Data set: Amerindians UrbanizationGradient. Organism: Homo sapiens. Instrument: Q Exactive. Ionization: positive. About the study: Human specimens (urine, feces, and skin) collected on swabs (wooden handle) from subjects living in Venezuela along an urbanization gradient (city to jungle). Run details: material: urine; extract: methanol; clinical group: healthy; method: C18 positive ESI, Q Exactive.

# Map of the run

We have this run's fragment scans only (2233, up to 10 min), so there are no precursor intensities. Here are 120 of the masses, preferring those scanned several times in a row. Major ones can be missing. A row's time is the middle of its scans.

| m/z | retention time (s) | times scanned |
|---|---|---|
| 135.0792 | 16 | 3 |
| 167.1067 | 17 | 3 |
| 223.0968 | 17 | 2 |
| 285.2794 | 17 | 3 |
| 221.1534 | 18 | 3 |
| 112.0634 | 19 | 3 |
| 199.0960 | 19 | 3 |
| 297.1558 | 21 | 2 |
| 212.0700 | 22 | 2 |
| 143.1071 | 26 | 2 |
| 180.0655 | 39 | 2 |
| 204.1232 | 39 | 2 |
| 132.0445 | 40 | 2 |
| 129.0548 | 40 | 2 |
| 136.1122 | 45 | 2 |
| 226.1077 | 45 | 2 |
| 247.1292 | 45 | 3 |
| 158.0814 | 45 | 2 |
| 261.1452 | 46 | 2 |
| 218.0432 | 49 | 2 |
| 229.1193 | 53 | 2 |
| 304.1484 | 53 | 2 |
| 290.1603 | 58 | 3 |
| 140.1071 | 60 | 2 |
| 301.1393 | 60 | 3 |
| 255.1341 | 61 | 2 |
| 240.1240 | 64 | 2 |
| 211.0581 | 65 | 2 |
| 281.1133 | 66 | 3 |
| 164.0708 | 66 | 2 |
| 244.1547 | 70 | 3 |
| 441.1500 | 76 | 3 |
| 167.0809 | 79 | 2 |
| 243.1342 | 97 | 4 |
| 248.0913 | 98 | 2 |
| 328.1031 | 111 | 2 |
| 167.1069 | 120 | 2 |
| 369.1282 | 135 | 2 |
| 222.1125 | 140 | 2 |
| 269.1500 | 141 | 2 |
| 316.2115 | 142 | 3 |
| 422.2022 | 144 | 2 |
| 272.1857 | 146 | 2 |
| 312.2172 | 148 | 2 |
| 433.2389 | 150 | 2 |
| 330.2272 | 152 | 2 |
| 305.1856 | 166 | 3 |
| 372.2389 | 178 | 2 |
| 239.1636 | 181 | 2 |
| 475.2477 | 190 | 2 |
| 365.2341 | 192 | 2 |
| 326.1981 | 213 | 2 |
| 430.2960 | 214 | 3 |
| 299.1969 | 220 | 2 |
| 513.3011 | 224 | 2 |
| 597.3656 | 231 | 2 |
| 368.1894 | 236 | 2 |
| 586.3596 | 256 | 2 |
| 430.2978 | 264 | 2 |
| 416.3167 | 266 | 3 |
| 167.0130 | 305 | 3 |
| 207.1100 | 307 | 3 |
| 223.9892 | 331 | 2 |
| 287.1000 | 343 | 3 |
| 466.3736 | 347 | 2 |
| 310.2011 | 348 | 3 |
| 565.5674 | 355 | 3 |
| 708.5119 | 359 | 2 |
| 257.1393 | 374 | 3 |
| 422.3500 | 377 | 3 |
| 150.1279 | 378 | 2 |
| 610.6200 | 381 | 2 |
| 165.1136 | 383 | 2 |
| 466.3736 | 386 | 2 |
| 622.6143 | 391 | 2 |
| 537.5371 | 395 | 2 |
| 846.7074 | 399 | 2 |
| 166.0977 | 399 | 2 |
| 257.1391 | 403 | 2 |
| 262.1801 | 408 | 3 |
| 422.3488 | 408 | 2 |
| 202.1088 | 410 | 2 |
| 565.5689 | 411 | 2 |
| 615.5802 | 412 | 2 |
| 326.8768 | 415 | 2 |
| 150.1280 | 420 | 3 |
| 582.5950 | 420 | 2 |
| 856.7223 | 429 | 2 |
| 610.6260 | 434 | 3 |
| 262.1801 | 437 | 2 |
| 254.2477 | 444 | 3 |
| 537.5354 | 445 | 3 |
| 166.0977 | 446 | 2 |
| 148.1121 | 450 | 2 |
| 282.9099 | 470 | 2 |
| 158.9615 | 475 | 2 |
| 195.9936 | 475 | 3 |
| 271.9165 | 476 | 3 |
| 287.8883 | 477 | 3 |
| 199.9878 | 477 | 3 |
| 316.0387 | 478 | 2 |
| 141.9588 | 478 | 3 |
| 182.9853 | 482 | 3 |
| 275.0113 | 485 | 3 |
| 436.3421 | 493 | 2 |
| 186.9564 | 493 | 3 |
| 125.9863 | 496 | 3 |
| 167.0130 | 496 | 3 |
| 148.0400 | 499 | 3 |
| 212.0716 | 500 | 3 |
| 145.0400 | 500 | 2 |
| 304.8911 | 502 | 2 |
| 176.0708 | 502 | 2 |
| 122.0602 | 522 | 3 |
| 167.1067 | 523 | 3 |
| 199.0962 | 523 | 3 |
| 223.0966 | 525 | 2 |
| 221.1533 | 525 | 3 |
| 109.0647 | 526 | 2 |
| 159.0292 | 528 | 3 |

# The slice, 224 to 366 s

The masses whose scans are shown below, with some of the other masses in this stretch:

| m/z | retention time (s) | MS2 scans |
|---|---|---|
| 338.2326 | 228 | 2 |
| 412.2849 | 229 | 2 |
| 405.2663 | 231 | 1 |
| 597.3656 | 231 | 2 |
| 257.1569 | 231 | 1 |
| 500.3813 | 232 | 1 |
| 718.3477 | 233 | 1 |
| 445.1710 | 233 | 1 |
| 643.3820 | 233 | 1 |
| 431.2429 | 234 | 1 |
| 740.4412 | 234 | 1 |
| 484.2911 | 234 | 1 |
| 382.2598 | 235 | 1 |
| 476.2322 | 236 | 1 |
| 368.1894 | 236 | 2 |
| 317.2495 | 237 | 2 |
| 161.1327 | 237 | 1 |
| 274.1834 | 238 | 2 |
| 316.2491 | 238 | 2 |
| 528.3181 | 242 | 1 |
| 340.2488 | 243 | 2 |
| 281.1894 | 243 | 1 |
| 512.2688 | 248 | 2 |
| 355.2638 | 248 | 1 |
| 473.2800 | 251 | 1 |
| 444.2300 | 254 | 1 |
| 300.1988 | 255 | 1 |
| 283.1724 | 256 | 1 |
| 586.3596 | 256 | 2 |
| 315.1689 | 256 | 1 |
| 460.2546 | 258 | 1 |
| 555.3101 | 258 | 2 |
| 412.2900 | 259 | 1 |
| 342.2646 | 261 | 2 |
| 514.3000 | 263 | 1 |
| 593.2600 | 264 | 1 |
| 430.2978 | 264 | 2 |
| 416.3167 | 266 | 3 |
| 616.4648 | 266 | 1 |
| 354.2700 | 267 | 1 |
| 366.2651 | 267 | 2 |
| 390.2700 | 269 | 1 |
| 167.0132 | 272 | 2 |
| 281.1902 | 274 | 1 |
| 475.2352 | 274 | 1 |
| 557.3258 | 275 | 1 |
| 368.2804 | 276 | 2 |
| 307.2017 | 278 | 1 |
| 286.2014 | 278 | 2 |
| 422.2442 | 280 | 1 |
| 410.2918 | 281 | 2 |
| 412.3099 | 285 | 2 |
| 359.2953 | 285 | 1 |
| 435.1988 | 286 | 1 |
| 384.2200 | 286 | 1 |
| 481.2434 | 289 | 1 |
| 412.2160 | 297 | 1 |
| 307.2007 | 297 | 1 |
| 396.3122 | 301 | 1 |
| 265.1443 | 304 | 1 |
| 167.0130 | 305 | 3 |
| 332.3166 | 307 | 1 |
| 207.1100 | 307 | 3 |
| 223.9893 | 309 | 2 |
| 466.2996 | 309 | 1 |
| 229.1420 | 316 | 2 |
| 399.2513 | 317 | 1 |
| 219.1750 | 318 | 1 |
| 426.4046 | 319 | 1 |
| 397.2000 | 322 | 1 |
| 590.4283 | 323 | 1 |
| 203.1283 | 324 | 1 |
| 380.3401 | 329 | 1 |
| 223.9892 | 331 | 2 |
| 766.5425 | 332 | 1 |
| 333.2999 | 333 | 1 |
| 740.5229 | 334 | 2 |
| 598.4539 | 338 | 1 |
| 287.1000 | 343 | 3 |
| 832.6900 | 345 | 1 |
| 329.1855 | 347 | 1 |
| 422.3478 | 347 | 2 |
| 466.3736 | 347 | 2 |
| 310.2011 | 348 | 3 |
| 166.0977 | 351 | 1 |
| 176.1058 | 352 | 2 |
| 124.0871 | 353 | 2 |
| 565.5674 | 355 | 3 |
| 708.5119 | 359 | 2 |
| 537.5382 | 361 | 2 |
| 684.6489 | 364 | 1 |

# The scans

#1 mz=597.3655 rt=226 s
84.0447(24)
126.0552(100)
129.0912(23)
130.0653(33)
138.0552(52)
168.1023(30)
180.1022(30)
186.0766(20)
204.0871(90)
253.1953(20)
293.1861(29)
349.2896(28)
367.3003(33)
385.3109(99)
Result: Best ion formula, uncertain: C32H53O10+. Much of the strong signal is not assigned to this ion.

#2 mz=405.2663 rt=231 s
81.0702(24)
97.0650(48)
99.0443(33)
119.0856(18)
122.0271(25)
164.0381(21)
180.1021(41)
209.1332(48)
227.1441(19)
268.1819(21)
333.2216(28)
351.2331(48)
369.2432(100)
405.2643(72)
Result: [M+H]+ of C24H36O5; a weak lead is 7alpha,12alpha-dihydroxy-3-oxochol-4-en-24-oate, CC(CCC(=O)O)C1CCC2C3C(O)CC4=CC(=O)CCC4(C)C3CC(O)C12C or something close to it. Estimated probability 0.51. Likely class: Steroids and steroid derivatives.
Structure candidates for C24H36O5 [M+H]+, most likely first: 7alpha,12alpha-dihydroxy-3-oxochol-4-en-24-oate, CC(CCC(=O)O)C1CCC2C3C(O)CC4=CC(=O)CCC4(C)C3CC(O)C12C (0.36) | 3alpha,12alpha-Dihydroxy-6-oxo-5beta-chol-7-en-24-oic Acid, CC(CCC(=O)O)C1CCC2C3=CC(=O)C4CC(O)CCC4(C)C3CC(O)C21C (0.12) | other (0.52)
Peak formulas, by exact mass: 81.0702 C6H9+ | 97.0650 C6H9O+ | 99.0443 C5H7O2+ | 119.0856 C9H11+ | 209.1332 C16H17+ | 227.1441 C16H19O+ loss of C8H18O4 | 268.1819 C19H24O+• | 333.2216 C24H29O+ | 351.2331 C24H31O2+ loss of 3 H2O | 369.2432 C24H33O3+ loss of 2 H2O | 405.2643 precursor

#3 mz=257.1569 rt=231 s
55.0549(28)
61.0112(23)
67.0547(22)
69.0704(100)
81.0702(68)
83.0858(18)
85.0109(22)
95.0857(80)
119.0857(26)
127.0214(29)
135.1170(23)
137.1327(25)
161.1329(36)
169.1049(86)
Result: Best ion formula, uncertain: C14H25O2S+. Estimated probability 0.72.
Peak formulas, by exact mass: 55.0549 C4H7+ | 61.0112 C2H5S+ loss of C12H20O2 | 67.0547 C5H7+ loss of C9H18O2S | 69.0704 C5H9+ loss of C9H16O2S | 81.0702 C6H9+ loss of C8H16O2S | 83.0858 C6H11+ loss of C8H14O2S | 85.0109 C4H5S+ loss of C10H20O2 | 95.0857 C7H11+ loss of C7H14O2S | 119.0857 C9H11+ | 127.0214 C6H7OS+ loss of C8H18O | 135.1170 C10H15+ loss of C4H10O2S | 137.1327 C10H17+ loss of C4H8O2S | 161.1329 C12H17+ | 169.1049 C10H17S+ loss of C4H8O2

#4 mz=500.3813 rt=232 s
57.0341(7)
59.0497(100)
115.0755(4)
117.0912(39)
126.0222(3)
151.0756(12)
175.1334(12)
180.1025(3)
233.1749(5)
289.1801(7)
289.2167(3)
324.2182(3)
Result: Tentatively PPG (8), CC(O)COC(C)COC(C)COC(C)COC(C)COC(C)COC(C)COC(C)CO (C24H50O9, [M+NH4]+). Estimated probability 0.70.
Structure candidates for C24H50O9 [M+NH4]+, most likely first: PPG (8), CC(O)COC(C)COC(C)COC(C)COC(C)COC(C)COC(C)COC(C)CO (0.70) | CC(O)COC(C)COC(C)COC(C)COCC(C)OCC(C)OCC(C)OCC(C)O (0.06) | other (0.24)
Peak formulas, by exact mass: 57.0341 C3H5O+ | 59.0497 C3H7O+ | 117.0912 C6H13O2+ | 151.0756 C9H11O2+ | 175.1334 C9H19O3+ | 233.1749 C12H25O4+

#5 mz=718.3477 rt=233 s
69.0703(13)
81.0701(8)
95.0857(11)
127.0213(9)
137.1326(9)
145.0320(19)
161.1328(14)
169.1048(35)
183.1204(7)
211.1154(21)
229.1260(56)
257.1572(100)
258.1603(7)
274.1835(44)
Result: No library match. Candidate ion formulas, none certain: C34H56NO13S+ 0.59. Under C34H56NO13S+: fragments: 274.1835 C14H28NO2S+, 257.1572 C14H25O2S+, 229.1260 C12H21O2S+, 211.1154 C12H19OS+, 183.1204 C11H19S+, 169.1048 C10H17S+, 161.1328 C12H17+, 145.0320 C6H9O2S+, 137.1326 C10H17+, 127.0213 C6H7OS+, 95.0857 C7H11+, 81.0701 C6H9+, 69.0703 C5H9+.

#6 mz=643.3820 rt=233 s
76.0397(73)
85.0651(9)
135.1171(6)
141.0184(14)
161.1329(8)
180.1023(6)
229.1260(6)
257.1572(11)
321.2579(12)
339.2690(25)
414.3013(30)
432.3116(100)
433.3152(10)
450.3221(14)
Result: [M+NH4]+ of C32H51NO11; a weak lead is Glycochenodeoxycholic acid 3-glucuronide, CC(CCC(=O)NCC(=O)O)C1CCC2C3C(O)CC4CC(OC5OC(C(=O)O)C(O)C(O)C5O)CCC4(C)C3CCC12C or something close to it. Estimated probability 0.52.
Structure candidates for C32H51NO11 [M+NH4]+, most likely first: Glycochenodeoxycholic acid 3-glucuronide, CC(CCC(=O)NCC(=O)O)C1CCC2C3C(O)CC4CC(OC5OC(C(=O)O)C(O)C(O)C5O)CCC4(C)C3CCC12C (0.33) | other (0.67)
Peak formulas, by exact mass: 76.0397 C2H6NO2+ | 85.0651 C5H9O+ | 135.1171 C10H15+ | 141.0184 C6H5O4+ | 161.1329 C12H17+ | 180.1023 C10H14NO2+ | 321.2579 C24H33+ | 339.2690 C24H35O+ | 414.3013 C26H40NO3+ | 432.3116 C26H42NO4+ | 450.3221 C26H44NO5+ loss of C6H11NO6

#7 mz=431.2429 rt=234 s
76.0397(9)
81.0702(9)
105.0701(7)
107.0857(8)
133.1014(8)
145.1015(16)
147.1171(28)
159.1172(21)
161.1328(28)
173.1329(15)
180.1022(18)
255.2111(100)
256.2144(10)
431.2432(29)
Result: Likely Androsterone glucuronide, CC12CCC3C(CCC4CC(OC5OC(C(=O)O)C(O)C(O)C5O)CCC43C)C1CCC2=O or a close isomer (C25H38O8, [M+H-2H2O]+). Estimated probability 0.81. Likely class: Steroids and steroid derivatives.
Peak formulas, by exact mass: 81.0702 C6H9+ | 105.0701 C8H9+ | 107.0857 C8H11+ | 133.1014 C10H13+ | 145.1015 C11H13+ | 147.1171 C11H15+ | 159.1172 C12H15+ | 161.1328 C12H17+ | 173.1329 C13H17+ | 255.2111 C19H27+ loss of C6H8O6 | 431.2432 precursor

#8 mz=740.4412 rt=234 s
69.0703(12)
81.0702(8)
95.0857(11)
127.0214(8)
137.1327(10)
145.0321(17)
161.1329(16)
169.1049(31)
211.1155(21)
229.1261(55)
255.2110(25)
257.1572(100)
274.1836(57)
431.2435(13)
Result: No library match. Formula: undetermined. Fragments with one fitting formula: 161.1329 C12H17+, 137.1327 C10H17+, 95.0857 C7H11+, 81.0702 C6H9+, 69.0703 C5H9+.

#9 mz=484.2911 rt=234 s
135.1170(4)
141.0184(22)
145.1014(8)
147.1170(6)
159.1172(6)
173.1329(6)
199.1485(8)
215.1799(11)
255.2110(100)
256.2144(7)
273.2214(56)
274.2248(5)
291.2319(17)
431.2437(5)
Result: Elutes with scan 7, and the two masses fit one molecule, C25H38O8, as [M+H-2H2O]+ there and [M+NH4]+ here. Likely Androsterone glucuronide, CC12CCC3C(CCC4CC(OC5OC(C(=O)O)C(O)C(O)C5O)CCC43C)C1CCC2=O or a close isomer (C25H38O8, [M+NH4]+). Estimated probability 0.75. Likely class: Steroids and steroid derivatives.
Peak formulas, by exact mass: 135.1170 C10H15+ | 141.0184 C6H5O4+ | 145.1014 C11H13+ | 147.1170 C11H15+ | 159.1172 C12H15+ | 173.1329 C13H17+ | 199.1485 C15H19+ | 215.1799 C16H23+ | 255.2110 C19H27+ | 273.2214 C19H29O+ | 291.2319 C19H31O2+ loss of C6H11NO6 | 431.2437 C25H35O6+ loss of 2 H2O + NH3

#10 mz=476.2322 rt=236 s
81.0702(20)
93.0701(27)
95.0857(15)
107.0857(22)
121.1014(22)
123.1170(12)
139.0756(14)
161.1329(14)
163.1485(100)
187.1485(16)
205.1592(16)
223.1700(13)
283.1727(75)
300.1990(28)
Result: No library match. Candidate ion formulas, none certain: C22H38NO8S+ 0.35. Neutral losses: C6H8O6 to 300.1990. Fragments with one fitting formula: 163.1485 C12H19+, 161.1329 C12H17+, 123.1170 C9H15+, 121.1014 C9H13+, 107.0857 C8H11+, 95.0857 C7H11+, 93.0701 C7H9+, 81.0702 C6H9+.

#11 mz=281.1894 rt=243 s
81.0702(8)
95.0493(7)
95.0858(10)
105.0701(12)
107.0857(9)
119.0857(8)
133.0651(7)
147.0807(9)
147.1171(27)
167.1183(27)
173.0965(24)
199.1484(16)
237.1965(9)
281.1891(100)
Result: Ion formula C20H25O+; adduct and structure open. Estimated probability 1.00.
Structure candidates, most likely first: CC12CCc3occc3C1CCC13CC(C=O)C(CCC12)C3 as [M+H-H2O]+ (0.24) | Cafestol, CC12CCc3occc3C1CCC13CC(CCC12)C(O)(CO)C3 as [M+H-2H2O]+ (0.09) | CC12CCc3occc3C1CCC13CC(CO)C(O)(CCC12)C3 as [M+H-2H2O]+ (0.04) | other (0.63)
Peak formulas, by exact mass: 81.0702 C6H9+ | 95.0493 C6H7O+ loss of C14H18 | 95.0858 C7H11+ loss of C13H14O | 105.0701 C8H9+ loss of C12H16O | 107.0857 C8H11+ loss of C12H14O | 119.0857 C9H11+ loss of C11H14O | 133.0651 C9H9O+ loss of C11H16 | 147.0807 C10H11O+ loss of C10H14 | 147.1171 C11H15+ loss of C9H10O | 173.0965 C12H13O+ loss of C8H12 | 199.1484 C15H19+ loss of C5H6O | 281.1891 precursor

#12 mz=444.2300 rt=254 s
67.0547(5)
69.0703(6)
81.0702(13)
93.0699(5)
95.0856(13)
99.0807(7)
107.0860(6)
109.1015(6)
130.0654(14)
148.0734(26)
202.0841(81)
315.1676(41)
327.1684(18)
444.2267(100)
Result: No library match. Formula: undetermined. Fragments with one fitting formula: 130.0654 C9H8N+, 109.1015 C8H13+, 107.0860 C8H11+, 99.0807 C6H11O+, 95.0856 C7H11+, 93.0699 C7H9+, 81.0702 C6H9+, 69.0703 C5H9+, 67.0547 C5H7+. Possible markers: 130.0654 (indole methylene).

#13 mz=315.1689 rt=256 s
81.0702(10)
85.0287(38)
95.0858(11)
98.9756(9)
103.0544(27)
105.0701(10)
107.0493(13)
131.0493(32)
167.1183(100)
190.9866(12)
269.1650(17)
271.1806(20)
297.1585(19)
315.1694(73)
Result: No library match. Formula: undetermined. Neutral losses: H2O to 297.1585. Fragments with one fitting formula: 167.1183 C9H15N2O+, 105.0701 C8H9+, 103.0544 C8H7+, 95.0858 C7H11+, 85.0287 C4H5O2+, 81.0702 C6H9+.

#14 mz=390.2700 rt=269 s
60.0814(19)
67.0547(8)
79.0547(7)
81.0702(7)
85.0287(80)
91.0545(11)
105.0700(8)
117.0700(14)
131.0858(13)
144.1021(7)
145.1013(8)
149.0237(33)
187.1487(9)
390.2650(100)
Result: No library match. Formula: undetermined. Fragments with one fitting formula: 145.1013 C11H13+, 131.0858 C10H11+, 117.0700 C9H9+, 105.0700 C8H9+, 91.0545 C7H7+, 85.0287 C4H5O2+, 81.0702 C6H9+, 79.0547 C6H7+, 67.0547 C5H7+, 60.0814 C3H10N+. Possible markers: 85.0287 (the acylcarnitine marker).

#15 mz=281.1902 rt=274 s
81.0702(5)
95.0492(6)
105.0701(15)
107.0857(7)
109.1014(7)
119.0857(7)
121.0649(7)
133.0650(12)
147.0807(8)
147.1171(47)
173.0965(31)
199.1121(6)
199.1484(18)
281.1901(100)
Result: Ion formula C20H25O+; adduct and structure open. Estimated probability 1.00.
Peak formulas, by exact mass: 81.0702 C6H9+ | 95.0492 C6H7O+ loss of C14H18 | 105.0701 C8H9+ loss of C12H16O | 107.0857 C8H11+ loss of C12H14O | 109.1014 C8H13+ loss of C12H12O | 119.0857 C9H11+ loss of C11H14O | 121.0649 C8H9O+ loss of C12H16 | 133.0650 C9H9O+ loss of C11H16 | 147.0807 C10H11O+ loss of C10H14 | 147.1171 C11H15+ loss of C9H10O | 173.0965 C12H13O+ loss of C8H12 | 199.1121 C14H15O+ loss of C6H10 | 199.1484 C15H19+ loss of C5H6O | 281.1901 precursor

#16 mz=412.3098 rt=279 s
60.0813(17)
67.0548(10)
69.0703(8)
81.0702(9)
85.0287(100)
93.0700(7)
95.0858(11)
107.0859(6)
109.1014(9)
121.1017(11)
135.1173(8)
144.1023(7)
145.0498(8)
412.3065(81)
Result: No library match. Formula: undetermined. Fragments with one fitting formula: 144.1023 C7H14NO2+, 135.1173 C10H15+, 121.1017 C9H13+, 109.1014 C8H13+, 107.0859 C8H11+, 95.0858 C7H11+, 93.0700 C7H9+, 85.0287 C4H5O2+, 81.0702 C6H9+, 69.0703 C5H9+, 67.0548 C5H7+, 60.0813 C3H10N+. Possible markers: 85.0287 (the acylcarnitine marker).

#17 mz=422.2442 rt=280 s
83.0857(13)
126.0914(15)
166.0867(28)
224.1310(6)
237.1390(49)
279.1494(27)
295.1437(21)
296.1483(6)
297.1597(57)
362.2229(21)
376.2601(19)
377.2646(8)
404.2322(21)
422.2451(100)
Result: Ion formula C25H32N3O3+; adduct and structure open. Estimated probability 0.96.
Peak formulas, by exact mass: 83.0857 C6H11+ | 126.0914 C7H12NO+ | 166.0867 C9H12NO2+ | 224.1310 C15H16N2+• | 237.1390 C16H17N2+ loss of C9H15NO3 | 279.1494 C18H19N2O+ loss of C7H13NO2 | 295.1437 C18H19N2O2+ loss of C7H13NO | 297.1597 C18H21N2O2+ loss of C7H11NO | 362.2229 C23H28N3O+ loss of C2H4O2 | 404.2322 C25H30N3O2+ loss of H2O | 422.2451 precursor

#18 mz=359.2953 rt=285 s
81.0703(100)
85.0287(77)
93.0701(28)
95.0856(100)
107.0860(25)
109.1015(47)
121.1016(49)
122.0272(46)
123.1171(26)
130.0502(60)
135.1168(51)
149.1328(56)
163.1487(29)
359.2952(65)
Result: Ion formula C24H39O2+; adduct and structure open. Estimated probability 1.00.
Peak formulas, by exact mass: 81.0703 C6H9+ | 85.0287 C4H5O2+ | 93.0701 C7H9+ | 95.0856 C7H11+ | 107.0860 C8H11+ | 109.1015 C8H13+ | 121.1016 C9H13+ | 123.1171 C9H15+ | 135.1168 C10H15+ | 149.1328 C11H17+ | 163.1487 C12H19+ loss of C12H20O2 | 359.2952 precursor

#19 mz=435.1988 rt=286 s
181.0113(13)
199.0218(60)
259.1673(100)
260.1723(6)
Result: Ion C21H32NaO8+, likely [M+Na]+ of C21H32O8; structure open. Estimated probability 0.97.
Peak formulas, by exact mass: 181.0113 C6H6NaO5+ | 199.0218 C6H8NaO6+ | 259.1673 C15H24NaO2+ loss of C6H8O6

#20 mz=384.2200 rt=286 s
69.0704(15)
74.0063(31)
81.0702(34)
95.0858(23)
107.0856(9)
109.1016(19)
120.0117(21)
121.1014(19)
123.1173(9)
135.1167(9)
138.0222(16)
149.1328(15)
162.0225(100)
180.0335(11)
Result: Ion C20H34NO4S+, likely [M+H]+ of C20H33NO4S; structure open. Estimated probability 0.96.
Peak formulas, by exact mass: 69.0704 C5H9+ | 74.0063 C2H4NS+ | 81.0702 C6H9+ | 95.0858 C7H11+ | 107.0856 C8H11+ | 109.1016 C8H13+ | 120.0117 C3H6NO2S+ | 121.1014 C9H13+ | 123.1173 C9H15+ | 135.1167 C10H15+ | 138.0222 C3H8NO3S+ | 149.1328 C11H17+ | 162.0225 C5H8NO3S+ | 180.0335 C5H10NO4S+

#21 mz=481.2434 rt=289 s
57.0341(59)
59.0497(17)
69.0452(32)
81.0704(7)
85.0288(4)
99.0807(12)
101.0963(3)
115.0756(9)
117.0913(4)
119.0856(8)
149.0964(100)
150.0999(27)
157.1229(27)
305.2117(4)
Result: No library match. Formula: undetermined. Fragments with one fitting formula: 157.1229 C9H17O2+, 149.0964 C10H13O+, 119.0856 C9H11+, 115.0756 C6H11O2+, 99.0807 C6H11O+, 81.0704 C6H9+, 69.0452 C3H5N2+, 59.0497 C3H7O+, 57.0341 C3H5O+.

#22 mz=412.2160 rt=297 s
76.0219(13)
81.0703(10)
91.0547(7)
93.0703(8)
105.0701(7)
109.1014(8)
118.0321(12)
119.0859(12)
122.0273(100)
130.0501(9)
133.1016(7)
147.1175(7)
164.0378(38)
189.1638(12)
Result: Ion C21H34NO5S+, likely [M+H]+ of C21H33NO5S; structure open. Estimated probability 0.93. Likely class: Carboxylic acids and derivatives.
Structure candidates for C21H33NO5S [M+H]+, most likely first: CCCCCCCC=CC=CC=CC(CC(=O)O)SCC(NC(C)=O)C(=O)O (in silico) (0.14) | CCCCCC=CC=CC=CC(CCCC(=O)O)SCC(NC(C)=O)C(=O)O (in silico) (0.03) | other (0.83)
Peak formulas, by exact mass: 76.0219 C2H6NS+ | 81.0703 C6H9+ | 91.0547 C7H7+ | 93.0703 C7H9+ | 105.0701 C8H9+ | 109.1014 C8H13+ | 118.0321 C4H8NOS+ | 119.0859 C9H11+ | 122.0273 C3H8NO2S+ | 130.0501 C5H8NO3+ | 133.1016 C10H13+ | 147.1175 C11H15+ | 164.0378 C5H10NO3S+ | 189.1638 C14H21+

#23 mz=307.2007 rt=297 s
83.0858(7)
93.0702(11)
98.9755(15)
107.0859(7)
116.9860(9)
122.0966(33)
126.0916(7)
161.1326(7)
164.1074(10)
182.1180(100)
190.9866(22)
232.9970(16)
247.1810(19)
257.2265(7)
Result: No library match. Candidate ion formulas, none certain: C17H27N2O3+ 0.21. Fragments with one fitting formula: 164.1074 C10H14NO+, 161.1326 C12H17+, 126.0916 C7H12NO+, 122.0966 C8H12N+, 107.0859 C8H11+, 93.0702 C7H9+, 83.0858 C6H11+.

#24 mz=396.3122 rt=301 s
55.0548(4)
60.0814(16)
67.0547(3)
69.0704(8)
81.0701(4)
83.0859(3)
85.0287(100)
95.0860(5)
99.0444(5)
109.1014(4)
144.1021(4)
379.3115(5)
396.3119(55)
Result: Ion formula C23H42NO4+; adduct and structure open. Estimated probability 1.00.
Peak formulas, by exact mass: 60.0814 C3H10N+ | 69.0704 C5H9+ | 81.0701 C6H9+ | 85.0287 C4H5O2+ | 95.0860 C7H11+ | 99.0444 C5H7O2+ | 144.1021 C7H14NO2+ | 396.3119 precursor

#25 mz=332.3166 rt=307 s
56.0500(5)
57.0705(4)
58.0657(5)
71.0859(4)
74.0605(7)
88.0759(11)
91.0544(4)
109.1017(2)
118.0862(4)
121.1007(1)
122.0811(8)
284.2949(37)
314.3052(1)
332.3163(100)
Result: Best ion formula, uncertain: C19H42NO3+. Estimated probability 0.82.
Peak formulas, by exact mass: 56.0500 C3H6N+ | 57.0705 C4H9+ | 58.0657 C3H8N+ | 71.0859 C5H11+ | 74.0605 C3H8NO+ | 88.0759 C4H10NO+ | 91.0544 C7H7+ | 109.1017 C8H13+ | 118.0862 C5H12NO2+ | 122.0811 C4H12NO3+ | 284.2949 C18H38NO+ loss of CH4O2 | 332.3163 precursor

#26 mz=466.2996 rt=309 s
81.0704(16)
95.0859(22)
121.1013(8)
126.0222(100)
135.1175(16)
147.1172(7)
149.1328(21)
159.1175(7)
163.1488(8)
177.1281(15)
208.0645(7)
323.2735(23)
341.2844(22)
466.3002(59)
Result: Ion formula C26H44NO4S+; adduct and structure open. Estimated probability 1.00.
Peak formulas, by exact mass: 81.0704 C6H9+ | 95.0859 C7H11+ | 121.1013 C9H13+ | 126.0222 C2H8NO3S+ | 135.1175 C10H15+ | 147.1172 C11H15+ | 149.1328 C11H17+ | 159.1175 C12H15+ | 163.1488 C12H19+ | 177.1281 C12H17O+ | 208.0645 C7H14NO4S+ | 323.2735 C24H35+ | 341.2844 C24H37O+ loss of C2H7NO3S | 466.3002 precursor

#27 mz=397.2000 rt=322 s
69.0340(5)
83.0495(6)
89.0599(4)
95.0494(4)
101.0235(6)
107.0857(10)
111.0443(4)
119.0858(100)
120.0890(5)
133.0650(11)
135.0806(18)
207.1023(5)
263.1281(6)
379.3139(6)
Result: Ion formula C24H29O5+; adduct and structure open. Estimated probability 0.96.
Structure candidates for C24H30O6 [M+H-H2O]+, most likely first: Dimethyldibenzylidene sorbitol, Cc1ccc(C2OC3COC(c4ccc(C)c(C)c4)OC3C(C(O)CO)O2)cc1C (0.21) | Cc1ccc(C)c(C2OC3COC(c4cc(C)ccc4C)OC3C(C(O)CO)O2)c1 (0.07) | other (0.72)
Peak formulas, by exact mass: 69.0340 C4H5O+ | 83.0495 C5H7O+ | 95.0494 C6H7O+ | 101.0235 C4H5O3+ | 107.0857 C8H11+ | 119.0858 C9H11+ | 133.0650 C9H9O+ | 135.0806 C9H11O+ | 207.1023 C12H15O3+ loss of C12H14O2 | 263.1281 C15H19O4+ loss of C9H10O

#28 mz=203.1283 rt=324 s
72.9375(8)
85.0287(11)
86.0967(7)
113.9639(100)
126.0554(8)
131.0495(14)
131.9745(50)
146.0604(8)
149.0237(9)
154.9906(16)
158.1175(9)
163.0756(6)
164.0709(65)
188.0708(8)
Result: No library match. Formula: undetermined. Fragments with one fitting formula: 86.0967 C5H12N+, 85.0287 C4H5O2+.

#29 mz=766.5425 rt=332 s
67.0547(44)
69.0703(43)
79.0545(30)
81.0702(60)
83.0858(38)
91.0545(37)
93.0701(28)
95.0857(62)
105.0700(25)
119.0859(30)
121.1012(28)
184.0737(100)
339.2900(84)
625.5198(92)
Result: Ion formula C43H77NO8P+; adduct and structure open. Estimated probability 1.00. Likely class: Glycerophospholipids.
Peak formulas, by exact mass: 67.0547 C5H7+ | 69.0703 C5H9+ | 79.0545 C6H7+ | 81.0702 C6H9+ | 83.0858 C6H11+ | 91.0545 C7H7+ | 93.0701 C7H9+ | 95.0857 C7H11+ | 105.0700 C8H9+ | 119.0859 C9H11+ | 121.1012 C9H13+ | 184.0737 C5H15NO4P+ | 339.2900 C21H39O3+ | 625.5198 C41H69O4+ loss of C2H8NO4P

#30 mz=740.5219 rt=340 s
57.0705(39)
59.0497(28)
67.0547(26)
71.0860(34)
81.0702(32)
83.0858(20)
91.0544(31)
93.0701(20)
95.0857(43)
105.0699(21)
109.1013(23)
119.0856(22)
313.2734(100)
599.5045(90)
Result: Level 3: PE 36:4 | C41H74NO8P | [M+H]+.
Peak formulas, by exact mass: 57.0705 C4H9+ | 59.0497 C3H7O+ | 67.0547 C5H7+ | 71.0860 C5H11+ | 81.0702 C6H9+ | 83.0858 C6H11+ | 91.0544 C7H7+ | 93.0701 C7H9+ | 95.0857 C7H11+ | 105.0699 C8H9+ | 109.1013 C8H13+ | 119.0856 C9H11+ | 313.2734 C19H37O3+ | 599.5045 C39H67O4+ loss of C2H8NO4P

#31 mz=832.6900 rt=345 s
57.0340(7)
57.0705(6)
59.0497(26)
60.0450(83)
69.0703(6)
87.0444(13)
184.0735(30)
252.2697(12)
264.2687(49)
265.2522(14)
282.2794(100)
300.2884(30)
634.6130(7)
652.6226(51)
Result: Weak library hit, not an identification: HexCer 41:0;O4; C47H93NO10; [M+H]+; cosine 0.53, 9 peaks. Formula: undetermined. Fragments with one fitting formula: 87.0444 C4H7O2+, 69.0703 C5H9+, 60.0450 C2H6NO+, 59.0497 C3H7O+, 57.0705 C4H9+, 57.0340 C3H5O+.

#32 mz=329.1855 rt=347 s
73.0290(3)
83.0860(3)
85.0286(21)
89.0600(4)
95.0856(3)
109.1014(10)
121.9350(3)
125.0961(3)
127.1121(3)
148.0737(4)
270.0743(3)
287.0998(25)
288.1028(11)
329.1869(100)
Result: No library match. Formula: undetermined. Fragments with one fitting formula: 127.1121 C8H15O+, 109.1014 C8H13+, 95.0856 C7H11+, 89.0600 C4H9O2+, 85.0286 C4H5O2+, 83.0860 C6H11+, 73.0290 C3H5O2+. Possible markers: 89.0600 (polyethylene glycol unit).

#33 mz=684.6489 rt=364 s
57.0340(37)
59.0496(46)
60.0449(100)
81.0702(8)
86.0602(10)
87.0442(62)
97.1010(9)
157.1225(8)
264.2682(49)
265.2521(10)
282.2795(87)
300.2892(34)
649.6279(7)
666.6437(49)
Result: Ion C42H86NO5+, likely [M+H]+ of C42H85NO5; structure open. Estimated probability 0.95.
Peak formulas, by exact mass: 57.0340 C3H5O+ | 59.0496 C3H7O+ | 60.0449 C2H6NO+ | 81.0702 C6H9+ | 86.0602 C4H8NO+ | 87.0442 C4H7O2+ | 97.1010 C7H13+ | 157.1225 C9H17O2+ | 264.2682 C18H34N+ | 265.2521 C18H33O+ | 282.2795 C18H36NO+ | 300.2892 C18H38NO2+ | 666.6437 C42H84NO4+ loss of H2O

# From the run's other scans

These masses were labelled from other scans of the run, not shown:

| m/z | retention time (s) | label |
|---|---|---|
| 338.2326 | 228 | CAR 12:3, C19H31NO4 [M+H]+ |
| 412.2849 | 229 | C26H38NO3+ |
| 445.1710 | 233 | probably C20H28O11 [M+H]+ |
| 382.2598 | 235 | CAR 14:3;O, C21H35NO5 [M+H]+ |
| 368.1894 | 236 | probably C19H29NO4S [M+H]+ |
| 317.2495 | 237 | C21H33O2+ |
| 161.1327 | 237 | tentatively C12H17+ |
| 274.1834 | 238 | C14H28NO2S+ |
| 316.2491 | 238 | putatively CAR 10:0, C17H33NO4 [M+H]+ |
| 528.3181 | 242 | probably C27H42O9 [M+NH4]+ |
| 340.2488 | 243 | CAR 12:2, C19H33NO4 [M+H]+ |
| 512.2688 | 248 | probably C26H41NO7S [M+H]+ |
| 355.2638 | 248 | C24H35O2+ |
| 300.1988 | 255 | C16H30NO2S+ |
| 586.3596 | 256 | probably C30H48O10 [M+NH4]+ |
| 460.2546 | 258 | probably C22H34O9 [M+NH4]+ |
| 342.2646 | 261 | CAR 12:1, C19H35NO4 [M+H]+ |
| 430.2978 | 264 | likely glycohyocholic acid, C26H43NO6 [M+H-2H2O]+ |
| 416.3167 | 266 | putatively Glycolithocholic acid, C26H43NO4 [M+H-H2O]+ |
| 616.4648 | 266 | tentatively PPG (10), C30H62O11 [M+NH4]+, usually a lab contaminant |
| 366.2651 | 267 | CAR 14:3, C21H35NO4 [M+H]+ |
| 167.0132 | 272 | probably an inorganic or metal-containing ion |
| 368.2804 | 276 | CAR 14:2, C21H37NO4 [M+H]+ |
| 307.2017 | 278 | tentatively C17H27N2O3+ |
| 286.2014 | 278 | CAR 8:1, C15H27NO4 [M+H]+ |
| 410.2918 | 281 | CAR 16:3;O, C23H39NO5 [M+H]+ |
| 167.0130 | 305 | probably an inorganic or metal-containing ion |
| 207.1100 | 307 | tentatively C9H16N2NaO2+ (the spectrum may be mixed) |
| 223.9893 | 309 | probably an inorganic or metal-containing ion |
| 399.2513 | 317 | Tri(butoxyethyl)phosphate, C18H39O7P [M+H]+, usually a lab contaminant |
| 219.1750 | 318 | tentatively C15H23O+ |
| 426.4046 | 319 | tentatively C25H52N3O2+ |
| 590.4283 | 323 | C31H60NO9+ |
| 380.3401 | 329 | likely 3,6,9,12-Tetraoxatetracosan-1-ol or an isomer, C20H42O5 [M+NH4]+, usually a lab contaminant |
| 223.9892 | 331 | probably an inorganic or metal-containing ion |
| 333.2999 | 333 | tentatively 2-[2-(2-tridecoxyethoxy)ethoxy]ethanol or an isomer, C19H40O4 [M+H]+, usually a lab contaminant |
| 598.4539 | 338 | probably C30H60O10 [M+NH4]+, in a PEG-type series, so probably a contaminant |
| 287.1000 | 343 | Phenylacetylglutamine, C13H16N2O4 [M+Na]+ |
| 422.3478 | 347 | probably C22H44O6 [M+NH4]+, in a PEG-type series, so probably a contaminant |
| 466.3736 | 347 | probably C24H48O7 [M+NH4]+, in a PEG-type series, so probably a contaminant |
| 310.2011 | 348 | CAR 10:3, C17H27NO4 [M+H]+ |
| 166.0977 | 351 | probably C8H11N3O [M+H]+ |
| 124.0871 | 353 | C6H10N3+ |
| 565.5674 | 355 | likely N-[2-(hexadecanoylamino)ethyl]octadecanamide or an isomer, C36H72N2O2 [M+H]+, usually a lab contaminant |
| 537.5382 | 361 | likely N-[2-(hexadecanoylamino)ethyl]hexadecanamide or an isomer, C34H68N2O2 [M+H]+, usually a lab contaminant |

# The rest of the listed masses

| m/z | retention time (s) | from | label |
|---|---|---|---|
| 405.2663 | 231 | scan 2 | tentatively 7alpha,12alpha-dihydroxy-3-oxochol-4-en-24-oate or an isomer, C24H36O5 [M+H]+ |
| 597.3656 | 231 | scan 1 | tentatively C32H53O10+ (the spectrum may be mixed) |
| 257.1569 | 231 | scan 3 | tentatively C14H25O2S+ |
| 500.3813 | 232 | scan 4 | tentatively PPG (8), C24H50O9 [M+NH4]+, usually a lab contaminant |
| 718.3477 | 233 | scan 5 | unassigned |
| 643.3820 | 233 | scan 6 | tentatively Glycochenodeoxycholic acid 3-glucuronide or an isomer, C32H51NO11 [M+NH4]+ |
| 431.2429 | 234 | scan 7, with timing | probably [M+H-2H2O]+ of the molecule that gives 484.2911 (likely Androsterone glucuronide or an isomer) |
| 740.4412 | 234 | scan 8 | unassigned |
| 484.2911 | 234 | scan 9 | likely Androsterone glucuronide or an isomer, C25H38O8 [M+NH4]+ |
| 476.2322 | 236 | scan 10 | unassigned |
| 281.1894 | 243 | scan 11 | C20H25O+ |
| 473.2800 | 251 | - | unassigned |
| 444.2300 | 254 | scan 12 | unassigned |
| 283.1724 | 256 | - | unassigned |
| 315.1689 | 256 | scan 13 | unassigned |
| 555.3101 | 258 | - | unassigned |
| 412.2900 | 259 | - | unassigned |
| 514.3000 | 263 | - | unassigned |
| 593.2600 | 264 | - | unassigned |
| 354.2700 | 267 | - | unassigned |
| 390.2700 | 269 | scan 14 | unassigned |
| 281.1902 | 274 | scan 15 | C20H25O+ |
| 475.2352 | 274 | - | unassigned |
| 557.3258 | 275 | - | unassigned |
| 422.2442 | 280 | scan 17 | C25H32N3O3+ |
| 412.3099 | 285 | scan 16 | unassigned |
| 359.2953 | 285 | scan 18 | C24H39O2+ |
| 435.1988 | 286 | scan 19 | probably C21H32O8 [M+Na]+ |
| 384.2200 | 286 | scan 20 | probably C20H33NO4S [M+H]+ |
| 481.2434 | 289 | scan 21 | unassigned |
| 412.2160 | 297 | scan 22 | probably C21H33NO5S [M+H]+ |
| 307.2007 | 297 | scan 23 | unassigned |
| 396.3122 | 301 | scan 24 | C23H42NO4+ |
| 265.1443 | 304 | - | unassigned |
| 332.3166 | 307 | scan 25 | tentatively C19H42NO3+ |
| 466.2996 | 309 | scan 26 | C26H44NO4S+ |
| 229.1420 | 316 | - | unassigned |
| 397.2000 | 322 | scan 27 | C24H29O5+ |
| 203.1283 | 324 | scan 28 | unassigned |
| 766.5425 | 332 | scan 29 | C43H77NO8P+ |
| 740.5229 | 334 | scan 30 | PE 36:4, C41H74NO8P [M+H]+ |
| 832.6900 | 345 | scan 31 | unassigned |
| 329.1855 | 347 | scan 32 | unassigned |
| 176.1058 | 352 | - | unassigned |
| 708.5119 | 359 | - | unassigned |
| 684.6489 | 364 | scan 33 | probably C42H85NO5 [M+H]+ |

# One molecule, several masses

- At 234 s, 2 masses probably come from one molecule, likely Androsterone glucuronide or an isomer (C25H38O8): 484.2911 [M+NH4]+ and 431.2429 [M+H-2H2O]+.